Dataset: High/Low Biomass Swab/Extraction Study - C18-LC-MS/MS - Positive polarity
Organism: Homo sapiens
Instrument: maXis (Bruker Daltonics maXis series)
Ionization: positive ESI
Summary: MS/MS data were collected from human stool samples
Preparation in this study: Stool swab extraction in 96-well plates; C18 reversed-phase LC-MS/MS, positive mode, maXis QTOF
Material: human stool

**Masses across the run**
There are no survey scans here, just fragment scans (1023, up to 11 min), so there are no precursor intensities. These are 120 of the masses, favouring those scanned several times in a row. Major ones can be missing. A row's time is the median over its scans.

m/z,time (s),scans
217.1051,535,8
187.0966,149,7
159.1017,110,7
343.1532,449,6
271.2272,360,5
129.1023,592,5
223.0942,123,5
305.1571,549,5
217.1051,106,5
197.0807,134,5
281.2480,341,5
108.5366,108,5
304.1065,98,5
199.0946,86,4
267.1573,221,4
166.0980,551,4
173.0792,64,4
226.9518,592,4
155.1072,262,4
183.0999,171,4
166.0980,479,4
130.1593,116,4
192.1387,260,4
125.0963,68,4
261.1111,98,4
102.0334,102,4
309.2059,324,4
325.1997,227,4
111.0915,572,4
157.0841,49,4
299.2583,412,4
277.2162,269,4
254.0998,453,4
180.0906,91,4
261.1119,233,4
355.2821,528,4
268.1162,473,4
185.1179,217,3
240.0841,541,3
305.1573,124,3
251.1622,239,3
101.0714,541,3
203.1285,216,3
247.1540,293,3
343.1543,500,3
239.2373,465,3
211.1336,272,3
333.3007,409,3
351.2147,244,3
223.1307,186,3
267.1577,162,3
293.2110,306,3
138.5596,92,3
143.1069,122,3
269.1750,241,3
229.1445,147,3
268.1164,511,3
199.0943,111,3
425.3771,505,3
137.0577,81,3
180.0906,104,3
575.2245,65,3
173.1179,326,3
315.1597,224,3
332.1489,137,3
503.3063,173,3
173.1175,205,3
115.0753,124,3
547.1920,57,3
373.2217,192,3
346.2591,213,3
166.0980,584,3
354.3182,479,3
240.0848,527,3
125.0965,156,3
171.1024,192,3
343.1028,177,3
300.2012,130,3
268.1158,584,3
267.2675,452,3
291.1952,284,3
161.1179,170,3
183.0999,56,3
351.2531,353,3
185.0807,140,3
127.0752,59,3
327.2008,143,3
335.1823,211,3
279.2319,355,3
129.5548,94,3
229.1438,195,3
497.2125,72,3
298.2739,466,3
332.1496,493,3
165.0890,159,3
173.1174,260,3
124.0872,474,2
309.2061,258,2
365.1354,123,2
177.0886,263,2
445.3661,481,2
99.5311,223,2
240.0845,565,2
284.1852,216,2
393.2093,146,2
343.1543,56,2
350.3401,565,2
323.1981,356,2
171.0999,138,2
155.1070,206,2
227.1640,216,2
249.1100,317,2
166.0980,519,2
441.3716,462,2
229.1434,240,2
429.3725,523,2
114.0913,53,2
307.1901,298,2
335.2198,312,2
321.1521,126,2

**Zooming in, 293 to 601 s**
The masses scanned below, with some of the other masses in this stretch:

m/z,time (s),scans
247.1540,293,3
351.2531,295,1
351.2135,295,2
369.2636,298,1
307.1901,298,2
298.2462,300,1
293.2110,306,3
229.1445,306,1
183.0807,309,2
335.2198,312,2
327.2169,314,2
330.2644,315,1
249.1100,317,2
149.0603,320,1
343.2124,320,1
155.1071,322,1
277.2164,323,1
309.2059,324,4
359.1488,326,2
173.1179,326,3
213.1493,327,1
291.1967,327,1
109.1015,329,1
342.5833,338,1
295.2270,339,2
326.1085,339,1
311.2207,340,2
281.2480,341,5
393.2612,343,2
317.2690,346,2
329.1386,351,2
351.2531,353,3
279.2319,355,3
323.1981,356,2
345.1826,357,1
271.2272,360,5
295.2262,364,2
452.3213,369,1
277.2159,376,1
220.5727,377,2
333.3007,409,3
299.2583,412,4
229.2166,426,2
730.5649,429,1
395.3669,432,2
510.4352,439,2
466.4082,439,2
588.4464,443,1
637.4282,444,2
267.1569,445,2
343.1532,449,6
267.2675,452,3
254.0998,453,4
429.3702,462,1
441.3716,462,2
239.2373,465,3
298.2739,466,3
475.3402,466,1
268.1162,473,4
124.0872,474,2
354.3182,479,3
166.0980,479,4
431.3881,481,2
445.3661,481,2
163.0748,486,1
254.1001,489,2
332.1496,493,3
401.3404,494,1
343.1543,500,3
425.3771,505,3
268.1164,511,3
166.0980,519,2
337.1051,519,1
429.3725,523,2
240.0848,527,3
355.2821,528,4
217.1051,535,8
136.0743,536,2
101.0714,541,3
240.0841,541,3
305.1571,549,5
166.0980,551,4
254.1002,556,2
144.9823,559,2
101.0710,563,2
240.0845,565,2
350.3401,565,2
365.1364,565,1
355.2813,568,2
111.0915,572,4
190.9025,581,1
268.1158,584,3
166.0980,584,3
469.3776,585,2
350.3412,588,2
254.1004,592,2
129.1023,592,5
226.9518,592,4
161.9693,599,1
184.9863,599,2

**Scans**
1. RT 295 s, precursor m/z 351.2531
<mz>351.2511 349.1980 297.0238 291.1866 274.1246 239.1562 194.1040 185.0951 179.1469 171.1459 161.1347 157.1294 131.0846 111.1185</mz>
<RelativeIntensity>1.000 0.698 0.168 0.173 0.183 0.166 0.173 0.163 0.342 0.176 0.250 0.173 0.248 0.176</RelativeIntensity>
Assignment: Tentative composition C21H35O4+. Some main peaks are unassigned, so the spectrum may be mixed.

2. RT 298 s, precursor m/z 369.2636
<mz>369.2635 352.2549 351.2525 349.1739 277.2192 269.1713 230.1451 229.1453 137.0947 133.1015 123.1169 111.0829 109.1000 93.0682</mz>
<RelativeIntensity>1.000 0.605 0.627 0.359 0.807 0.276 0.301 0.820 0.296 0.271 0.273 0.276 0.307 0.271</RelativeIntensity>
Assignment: Tentative composition C21H37O5+. Some main peaks are unassigned, so the spectrum may be mixed.

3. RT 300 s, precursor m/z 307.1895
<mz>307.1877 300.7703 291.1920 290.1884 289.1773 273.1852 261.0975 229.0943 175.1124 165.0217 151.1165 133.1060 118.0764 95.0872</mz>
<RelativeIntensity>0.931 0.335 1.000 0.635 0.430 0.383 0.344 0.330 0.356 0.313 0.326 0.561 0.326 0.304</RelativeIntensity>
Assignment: Tentative composition C18H27O4+. A better scan would help confirm this. Some main peaks are unassigned, so the spectrum may be mixed.

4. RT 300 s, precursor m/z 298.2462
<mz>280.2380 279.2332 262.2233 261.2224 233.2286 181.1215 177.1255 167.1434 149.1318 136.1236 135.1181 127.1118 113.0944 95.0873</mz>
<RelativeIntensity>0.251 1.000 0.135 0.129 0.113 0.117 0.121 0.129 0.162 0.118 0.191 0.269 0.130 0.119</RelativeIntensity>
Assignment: Tentative composition C18H33O3+. The selected precursor is its M+1 isotope peak.

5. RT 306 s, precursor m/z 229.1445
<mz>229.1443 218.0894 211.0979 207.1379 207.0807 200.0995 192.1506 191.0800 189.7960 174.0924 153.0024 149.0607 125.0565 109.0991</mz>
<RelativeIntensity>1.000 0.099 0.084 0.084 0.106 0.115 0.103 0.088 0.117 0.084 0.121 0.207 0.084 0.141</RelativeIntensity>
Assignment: Tentative composition C12H21O4+. A better scan would help confirm this.

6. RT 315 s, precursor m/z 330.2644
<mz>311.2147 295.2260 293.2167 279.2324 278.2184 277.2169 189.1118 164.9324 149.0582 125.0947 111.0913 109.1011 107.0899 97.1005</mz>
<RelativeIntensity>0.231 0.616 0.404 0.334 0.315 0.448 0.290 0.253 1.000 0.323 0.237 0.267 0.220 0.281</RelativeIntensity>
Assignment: Tentative composition C18H36NO4+.

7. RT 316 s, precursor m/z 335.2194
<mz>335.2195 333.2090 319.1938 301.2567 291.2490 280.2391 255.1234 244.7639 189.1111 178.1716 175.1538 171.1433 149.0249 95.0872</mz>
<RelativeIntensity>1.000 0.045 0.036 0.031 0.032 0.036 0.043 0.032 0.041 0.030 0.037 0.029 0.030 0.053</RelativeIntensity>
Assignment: Tentative composition C18H32NaO4+. Another ion of the same compound would help confirm this.

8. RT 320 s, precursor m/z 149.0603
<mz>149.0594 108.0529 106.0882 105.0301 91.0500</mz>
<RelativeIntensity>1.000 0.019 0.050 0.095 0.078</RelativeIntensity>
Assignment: C9H9O2+; most likely C9H8O2 as [M+H]+. No structure assigned.

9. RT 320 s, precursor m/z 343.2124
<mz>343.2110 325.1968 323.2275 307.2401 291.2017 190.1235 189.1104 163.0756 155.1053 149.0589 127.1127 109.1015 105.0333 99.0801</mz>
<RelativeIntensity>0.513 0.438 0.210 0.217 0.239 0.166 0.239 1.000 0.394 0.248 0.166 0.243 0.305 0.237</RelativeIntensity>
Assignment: By mass alone: 109.1015 C8H13+.

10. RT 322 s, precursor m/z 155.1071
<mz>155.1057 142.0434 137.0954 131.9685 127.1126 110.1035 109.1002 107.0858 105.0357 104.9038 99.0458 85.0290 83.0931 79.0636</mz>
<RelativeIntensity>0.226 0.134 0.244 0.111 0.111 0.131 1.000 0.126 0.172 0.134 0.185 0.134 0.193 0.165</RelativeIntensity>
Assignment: C9H15O2+; most likely C9H14O2 as [M+H]+. No structure assigned.
Annotated peaks: m/z 155.1057 C9H15O2+ (precursor); m/z 137.0954 C9H13O+ (loss of H2O); m/z 127.1126 C8H15O+ (loss of CO); m/z 109.1002 C8H13+ (loss of CH2O2); m/z 107.0858 C8H11+ (loss of CH4O2); m/z 85.0290 C4H5O2+ (loss of C5H10)

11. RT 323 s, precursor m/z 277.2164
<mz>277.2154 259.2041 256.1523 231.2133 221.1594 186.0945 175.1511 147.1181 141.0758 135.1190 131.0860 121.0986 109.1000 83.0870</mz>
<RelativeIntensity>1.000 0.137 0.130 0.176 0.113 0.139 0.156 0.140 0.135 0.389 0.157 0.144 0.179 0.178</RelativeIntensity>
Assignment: Tentative composition C18H29O2+.

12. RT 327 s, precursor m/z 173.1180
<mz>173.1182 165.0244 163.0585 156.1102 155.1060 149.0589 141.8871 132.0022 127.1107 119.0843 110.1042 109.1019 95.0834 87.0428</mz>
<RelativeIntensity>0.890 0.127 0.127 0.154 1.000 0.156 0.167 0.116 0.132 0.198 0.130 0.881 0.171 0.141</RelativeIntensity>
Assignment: C9H17O3+; most likely C9H16O3 as [M+H]+. No structure assigned.
Annotated peaks: m/z 173.1182 C9H17O3+ (precursor); m/z 155.1060 C9H15O2+ (loss of H2O); m/z 127.1107 C8H15O+ (loss of CH2O2); m/z 119.0843 C9H11+ (loss of 3 H2O); m/z 109.1019 C8H13+ (loss of CH2O2 + H2O); m/z 87.0428 C4H7O2+ (loss of C5H10O)

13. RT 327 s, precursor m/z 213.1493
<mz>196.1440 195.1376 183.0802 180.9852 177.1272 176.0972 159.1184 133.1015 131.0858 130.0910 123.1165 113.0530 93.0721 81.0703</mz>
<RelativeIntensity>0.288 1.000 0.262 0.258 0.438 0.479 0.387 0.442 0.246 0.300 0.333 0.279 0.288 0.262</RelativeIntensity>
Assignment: Ion formula C12H21O3+; adduct and structure open.

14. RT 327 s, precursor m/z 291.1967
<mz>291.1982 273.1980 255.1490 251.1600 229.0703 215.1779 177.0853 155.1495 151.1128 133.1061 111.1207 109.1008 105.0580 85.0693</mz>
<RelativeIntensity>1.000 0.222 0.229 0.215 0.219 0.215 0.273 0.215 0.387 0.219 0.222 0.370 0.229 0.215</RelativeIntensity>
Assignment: Tentative composition C18H27O3+. Some main peaks are unassigned, so the spectrum may be mixed.

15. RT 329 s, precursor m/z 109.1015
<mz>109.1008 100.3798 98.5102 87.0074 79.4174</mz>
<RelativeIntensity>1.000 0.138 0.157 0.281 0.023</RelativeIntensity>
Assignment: Tentative composition C8H13+. May be an in-source fragment.

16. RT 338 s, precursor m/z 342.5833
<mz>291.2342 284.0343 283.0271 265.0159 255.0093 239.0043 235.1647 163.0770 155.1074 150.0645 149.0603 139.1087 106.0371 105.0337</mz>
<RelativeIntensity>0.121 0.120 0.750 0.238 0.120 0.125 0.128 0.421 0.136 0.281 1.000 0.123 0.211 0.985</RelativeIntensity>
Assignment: No confident match or formula.

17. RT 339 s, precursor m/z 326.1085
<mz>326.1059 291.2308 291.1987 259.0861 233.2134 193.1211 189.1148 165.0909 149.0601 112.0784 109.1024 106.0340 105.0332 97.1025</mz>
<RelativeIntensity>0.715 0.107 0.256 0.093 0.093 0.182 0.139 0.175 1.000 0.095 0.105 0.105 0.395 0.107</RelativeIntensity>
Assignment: By mass alone: 109.1024 C8H13+, 97.1025 C7H13+.

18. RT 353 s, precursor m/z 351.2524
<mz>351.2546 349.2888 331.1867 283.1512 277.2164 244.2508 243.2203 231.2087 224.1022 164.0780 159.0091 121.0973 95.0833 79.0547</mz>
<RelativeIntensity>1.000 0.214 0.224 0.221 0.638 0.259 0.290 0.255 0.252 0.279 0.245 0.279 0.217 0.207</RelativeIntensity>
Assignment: Tentative composition C21H35O4+. A better scan would help confirm this.

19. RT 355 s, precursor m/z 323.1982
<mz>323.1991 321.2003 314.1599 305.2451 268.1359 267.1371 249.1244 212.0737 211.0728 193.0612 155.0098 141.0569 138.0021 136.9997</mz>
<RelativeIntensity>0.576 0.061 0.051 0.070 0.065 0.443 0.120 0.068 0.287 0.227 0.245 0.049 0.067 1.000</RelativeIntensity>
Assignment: Tentatively butyl 3-dibutoxyphosphorylpropanoate, CCCCOC(=O)CCP(=O)(OCCCC)OCCCC (C15H31O5P, [M+H]+).
Candidates for C15H31O5P [M+H]+, with the chance of each: butyl 3-dibutoxyphosphorylpropanoate, CCCCOC(=O)CCP(=O)(OCCCC)OCCCC, p=69%; none of these, p=31%
Annotated peaks: m/z 323.1991 C15H32O5P+ (precursor); m/z 267.1371 C11H24O5P+ (loss of C4H8); m/z 249.1244 C11H22O4P+ (loss of C4H10O); m/z 211.0728 C7H16O5P+ (loss of C8H16); m/z 193.0612 C7H14O4P+ (loss of C8H18O); m/z 155.0098 C3H8O5P+ (loss of C12H24); m/z 136.9997 C3H6O4P+ (loss of C12H26O)

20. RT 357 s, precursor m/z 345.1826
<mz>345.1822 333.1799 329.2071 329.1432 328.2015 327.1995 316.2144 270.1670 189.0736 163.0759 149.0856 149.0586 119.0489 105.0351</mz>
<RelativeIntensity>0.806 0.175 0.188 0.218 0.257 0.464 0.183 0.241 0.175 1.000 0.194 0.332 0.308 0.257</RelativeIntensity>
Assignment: Comes out with scan 19, and together they fit one molecule, C15H31O5P, as [M+H]+ there and [M+Na]+ here. The ion is then C15H31NaO5P+.

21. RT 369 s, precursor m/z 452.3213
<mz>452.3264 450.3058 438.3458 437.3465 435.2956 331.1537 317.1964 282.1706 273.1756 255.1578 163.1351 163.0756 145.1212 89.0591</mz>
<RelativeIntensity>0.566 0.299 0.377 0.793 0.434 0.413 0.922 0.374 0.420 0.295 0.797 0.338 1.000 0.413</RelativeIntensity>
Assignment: Tentative composition C22H46NO8+.

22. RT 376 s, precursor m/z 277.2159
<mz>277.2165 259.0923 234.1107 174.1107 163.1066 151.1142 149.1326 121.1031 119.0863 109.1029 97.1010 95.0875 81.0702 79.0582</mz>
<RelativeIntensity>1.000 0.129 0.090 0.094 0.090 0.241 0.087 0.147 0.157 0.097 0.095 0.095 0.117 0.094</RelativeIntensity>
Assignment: Ion formula C18H29O2+; adduct and structure open.

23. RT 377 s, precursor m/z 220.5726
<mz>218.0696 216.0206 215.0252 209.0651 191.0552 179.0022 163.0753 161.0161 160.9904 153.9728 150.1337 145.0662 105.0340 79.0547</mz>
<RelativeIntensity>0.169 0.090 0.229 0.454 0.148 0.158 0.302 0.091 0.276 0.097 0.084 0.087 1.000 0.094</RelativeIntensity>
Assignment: Unassigned.

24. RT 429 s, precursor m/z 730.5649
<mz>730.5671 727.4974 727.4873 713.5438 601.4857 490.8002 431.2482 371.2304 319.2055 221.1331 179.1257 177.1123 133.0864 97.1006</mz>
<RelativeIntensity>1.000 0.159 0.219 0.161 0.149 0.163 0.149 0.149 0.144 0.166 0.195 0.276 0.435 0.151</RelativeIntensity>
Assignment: By mass alone: 97.1006 C7H13+.

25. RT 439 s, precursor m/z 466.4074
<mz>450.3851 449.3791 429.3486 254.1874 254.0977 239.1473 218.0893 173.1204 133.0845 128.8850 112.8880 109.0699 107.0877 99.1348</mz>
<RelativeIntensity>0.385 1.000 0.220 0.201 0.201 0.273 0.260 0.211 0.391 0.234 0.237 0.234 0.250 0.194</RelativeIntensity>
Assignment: Mass differences fit NH3 to 449.3791.

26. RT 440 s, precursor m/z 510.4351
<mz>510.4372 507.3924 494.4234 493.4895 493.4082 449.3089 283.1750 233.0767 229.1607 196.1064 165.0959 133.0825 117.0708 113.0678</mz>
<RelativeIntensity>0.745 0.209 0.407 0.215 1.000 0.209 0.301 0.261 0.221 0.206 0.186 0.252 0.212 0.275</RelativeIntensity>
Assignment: Mass differences fit NH3 to 493.4082. By mass alone: 117.0708 C9H9+.

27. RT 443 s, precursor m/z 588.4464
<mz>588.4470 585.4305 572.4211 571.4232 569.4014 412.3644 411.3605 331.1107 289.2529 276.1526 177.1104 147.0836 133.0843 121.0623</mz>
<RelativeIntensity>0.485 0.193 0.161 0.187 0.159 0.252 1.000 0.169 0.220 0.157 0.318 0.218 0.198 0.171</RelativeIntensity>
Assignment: Tentative composition C32H62NO8+. This spectrum alone may not be enough to confirm it.

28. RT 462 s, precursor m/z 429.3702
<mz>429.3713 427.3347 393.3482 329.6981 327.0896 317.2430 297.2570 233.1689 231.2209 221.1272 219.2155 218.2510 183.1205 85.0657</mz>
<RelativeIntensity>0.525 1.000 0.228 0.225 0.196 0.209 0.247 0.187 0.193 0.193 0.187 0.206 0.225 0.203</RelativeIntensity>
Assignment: Tentative composition C29H49O2+. A better scan would help confirm this. Some main peaks are unassigned, so the spectrum may be mixed.

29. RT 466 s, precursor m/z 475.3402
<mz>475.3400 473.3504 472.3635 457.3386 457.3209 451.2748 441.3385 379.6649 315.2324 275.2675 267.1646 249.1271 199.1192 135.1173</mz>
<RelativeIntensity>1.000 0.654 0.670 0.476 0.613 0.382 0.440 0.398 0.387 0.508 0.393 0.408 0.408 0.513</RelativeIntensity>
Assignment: Tentative composition C29H47O5+. A better scan would help confirm this. Some main peaks are unassigned, so the spectrum may be mixed.

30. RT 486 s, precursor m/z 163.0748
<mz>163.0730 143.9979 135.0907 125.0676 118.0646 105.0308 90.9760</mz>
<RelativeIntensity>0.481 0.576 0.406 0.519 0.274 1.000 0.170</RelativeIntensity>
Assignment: Tentative composition C10H11O2+. A better scan would help confirm this. Some main peaks are unassigned, so the spectrum may be mixed.

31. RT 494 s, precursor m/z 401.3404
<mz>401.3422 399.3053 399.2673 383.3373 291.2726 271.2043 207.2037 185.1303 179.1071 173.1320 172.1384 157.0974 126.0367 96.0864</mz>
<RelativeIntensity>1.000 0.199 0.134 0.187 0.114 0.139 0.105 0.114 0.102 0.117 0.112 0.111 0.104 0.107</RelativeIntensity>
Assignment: Ion formula C27H45O2+; adduct and structure open. A better scan would help confirm this.

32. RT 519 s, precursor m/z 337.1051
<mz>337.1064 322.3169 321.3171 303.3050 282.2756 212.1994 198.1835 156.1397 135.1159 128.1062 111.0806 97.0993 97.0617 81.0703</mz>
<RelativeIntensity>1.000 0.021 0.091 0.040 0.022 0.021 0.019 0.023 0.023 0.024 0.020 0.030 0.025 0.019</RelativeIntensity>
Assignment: Tentative composition C18H18NaO5+. Another ion of the same compound would help confirm this.

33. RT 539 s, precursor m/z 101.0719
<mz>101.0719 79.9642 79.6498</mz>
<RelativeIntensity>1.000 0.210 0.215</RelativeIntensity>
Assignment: Tentative composition C4H9N2O+. May be an in-source fragment.

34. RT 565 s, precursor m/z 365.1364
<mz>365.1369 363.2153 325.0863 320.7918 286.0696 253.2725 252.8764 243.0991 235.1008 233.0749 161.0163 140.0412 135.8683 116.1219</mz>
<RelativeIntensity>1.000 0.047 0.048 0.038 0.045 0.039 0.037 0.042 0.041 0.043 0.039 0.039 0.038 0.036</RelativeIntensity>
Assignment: Tentative composition C20H22NaO5+. Another ion of the same compound would help confirm this.

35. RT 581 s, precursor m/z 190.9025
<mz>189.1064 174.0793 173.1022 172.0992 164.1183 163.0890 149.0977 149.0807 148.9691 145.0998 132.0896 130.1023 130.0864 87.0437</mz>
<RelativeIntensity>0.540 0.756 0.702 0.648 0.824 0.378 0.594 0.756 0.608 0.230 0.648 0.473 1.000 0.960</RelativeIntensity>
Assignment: Unknown.

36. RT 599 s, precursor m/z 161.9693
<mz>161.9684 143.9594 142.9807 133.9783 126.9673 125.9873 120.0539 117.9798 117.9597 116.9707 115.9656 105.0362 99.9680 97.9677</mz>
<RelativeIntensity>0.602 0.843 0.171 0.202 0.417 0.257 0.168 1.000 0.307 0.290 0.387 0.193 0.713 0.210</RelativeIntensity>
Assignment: Mass differences fit H2O to 143.9594, CO2 to 117.9798.

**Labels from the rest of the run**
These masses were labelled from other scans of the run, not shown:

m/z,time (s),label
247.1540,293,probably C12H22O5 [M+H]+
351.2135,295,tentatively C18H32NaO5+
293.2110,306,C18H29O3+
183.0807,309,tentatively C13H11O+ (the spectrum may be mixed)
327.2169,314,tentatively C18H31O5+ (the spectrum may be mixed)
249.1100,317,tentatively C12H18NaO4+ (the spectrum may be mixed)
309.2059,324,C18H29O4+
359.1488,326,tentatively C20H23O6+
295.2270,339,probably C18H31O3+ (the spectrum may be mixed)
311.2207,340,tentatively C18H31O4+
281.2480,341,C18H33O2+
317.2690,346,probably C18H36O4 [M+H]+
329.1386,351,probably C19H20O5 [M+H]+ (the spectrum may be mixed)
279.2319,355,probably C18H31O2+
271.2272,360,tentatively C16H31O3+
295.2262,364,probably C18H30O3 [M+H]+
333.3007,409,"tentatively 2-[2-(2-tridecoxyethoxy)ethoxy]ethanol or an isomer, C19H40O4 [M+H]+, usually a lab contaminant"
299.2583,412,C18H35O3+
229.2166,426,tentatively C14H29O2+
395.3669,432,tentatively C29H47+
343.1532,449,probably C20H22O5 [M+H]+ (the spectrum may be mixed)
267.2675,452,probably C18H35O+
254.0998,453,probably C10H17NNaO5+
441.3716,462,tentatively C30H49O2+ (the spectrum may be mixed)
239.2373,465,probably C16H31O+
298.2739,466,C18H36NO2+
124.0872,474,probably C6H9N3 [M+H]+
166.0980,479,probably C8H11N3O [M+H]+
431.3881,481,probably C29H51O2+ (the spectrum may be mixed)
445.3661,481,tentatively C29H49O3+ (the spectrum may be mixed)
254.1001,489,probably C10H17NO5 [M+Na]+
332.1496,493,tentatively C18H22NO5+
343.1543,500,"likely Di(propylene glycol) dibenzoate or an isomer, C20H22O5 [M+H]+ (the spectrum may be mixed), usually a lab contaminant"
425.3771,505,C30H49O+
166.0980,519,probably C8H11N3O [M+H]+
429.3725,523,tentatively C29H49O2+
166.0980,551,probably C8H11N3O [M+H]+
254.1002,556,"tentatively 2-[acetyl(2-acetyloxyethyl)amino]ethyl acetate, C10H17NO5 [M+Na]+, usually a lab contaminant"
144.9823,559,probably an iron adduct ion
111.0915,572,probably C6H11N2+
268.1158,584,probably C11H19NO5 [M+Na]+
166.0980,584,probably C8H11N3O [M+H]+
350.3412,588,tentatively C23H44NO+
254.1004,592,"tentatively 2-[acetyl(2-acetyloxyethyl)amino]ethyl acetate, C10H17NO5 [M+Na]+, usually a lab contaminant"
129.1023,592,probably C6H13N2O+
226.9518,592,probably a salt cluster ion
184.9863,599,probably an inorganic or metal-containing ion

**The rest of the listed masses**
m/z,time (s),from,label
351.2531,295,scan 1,tentatively C21H35O4+ (the spectrum may be mixed)
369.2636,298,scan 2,tentatively C21H37O5+ (the spectrum may be mixed)
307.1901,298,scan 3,tentatively C18H27O4+ (the spectrum may be mixed)
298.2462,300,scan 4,perhaps an isotope peak of C18H33O3+
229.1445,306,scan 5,tentatively C12H21O4+
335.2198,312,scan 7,tentatively C18H32NaO4+
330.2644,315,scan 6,tentatively C18H36NO4+
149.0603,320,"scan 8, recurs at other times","probably C9H8O2 [M+H]+ (perhaps background, or a peak's tail)"
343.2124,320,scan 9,unassigned
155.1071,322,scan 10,probably C9H14O2 [M+H]+
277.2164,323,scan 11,tentatively C18H29O2+
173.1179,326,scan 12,probably C9H16O3 [M+H]+
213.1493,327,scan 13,probably C12H21O3+
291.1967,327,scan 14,tentatively C18H27O3+ (the spectrum may be mixed)
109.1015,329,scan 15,tentatively C8H13+
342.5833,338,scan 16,unassigned
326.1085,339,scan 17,unassigned
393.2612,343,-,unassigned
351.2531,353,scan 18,tentatively C21H35O4+
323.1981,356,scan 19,"tentatively butyl 3-dibutoxyphosphorylpropanoate, C15H31O5P [M+H]+, usually a lab contaminant"
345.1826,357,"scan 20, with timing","probably [M+Na]+ of the molecule that gives 323.1981 (tentatively butyl 3-dibutoxyphosphorylpropanoate), usually a lab contaminant"
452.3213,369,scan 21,tentatively C22H46NO8+
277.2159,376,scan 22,probably C18H29O2+
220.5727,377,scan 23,unassigned
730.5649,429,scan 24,unassigned
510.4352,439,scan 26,unassigned
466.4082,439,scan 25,unassigned
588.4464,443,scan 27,tentatively C32H62NO8+
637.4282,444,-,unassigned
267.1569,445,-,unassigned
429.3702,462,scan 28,tentatively C29H49O2+ (the spectrum may be mixed)
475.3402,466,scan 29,tentatively C29H47O5+ (the spectrum may be mixed)
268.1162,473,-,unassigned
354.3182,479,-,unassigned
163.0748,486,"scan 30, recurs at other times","tentatively C10H11O2+ (the spectrum may be mixed) (perhaps background, or a peak's tail)"
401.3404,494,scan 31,probably C27H45O2+
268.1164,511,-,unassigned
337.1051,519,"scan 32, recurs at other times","tentatively C18H18NaO5+ (perhaps background, or a peak's tail)"
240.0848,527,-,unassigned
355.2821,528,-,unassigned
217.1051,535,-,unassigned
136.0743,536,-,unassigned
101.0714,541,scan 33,tentatively C4H9N2O+
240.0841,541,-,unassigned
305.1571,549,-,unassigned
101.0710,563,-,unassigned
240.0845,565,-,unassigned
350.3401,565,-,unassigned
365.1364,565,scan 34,tentatively C20H22NaO5+
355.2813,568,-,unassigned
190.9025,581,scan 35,unassigned
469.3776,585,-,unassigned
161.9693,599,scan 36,unassigned

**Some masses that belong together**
- At 356 s, 2 masses probably come from one molecule, tentatively butyl 3-dibutoxyphosphorylpropanoate (C15H31O5P), usually a lab contaminant: 323.1981 [M+H]+ and 345.1826 [M+Na]+.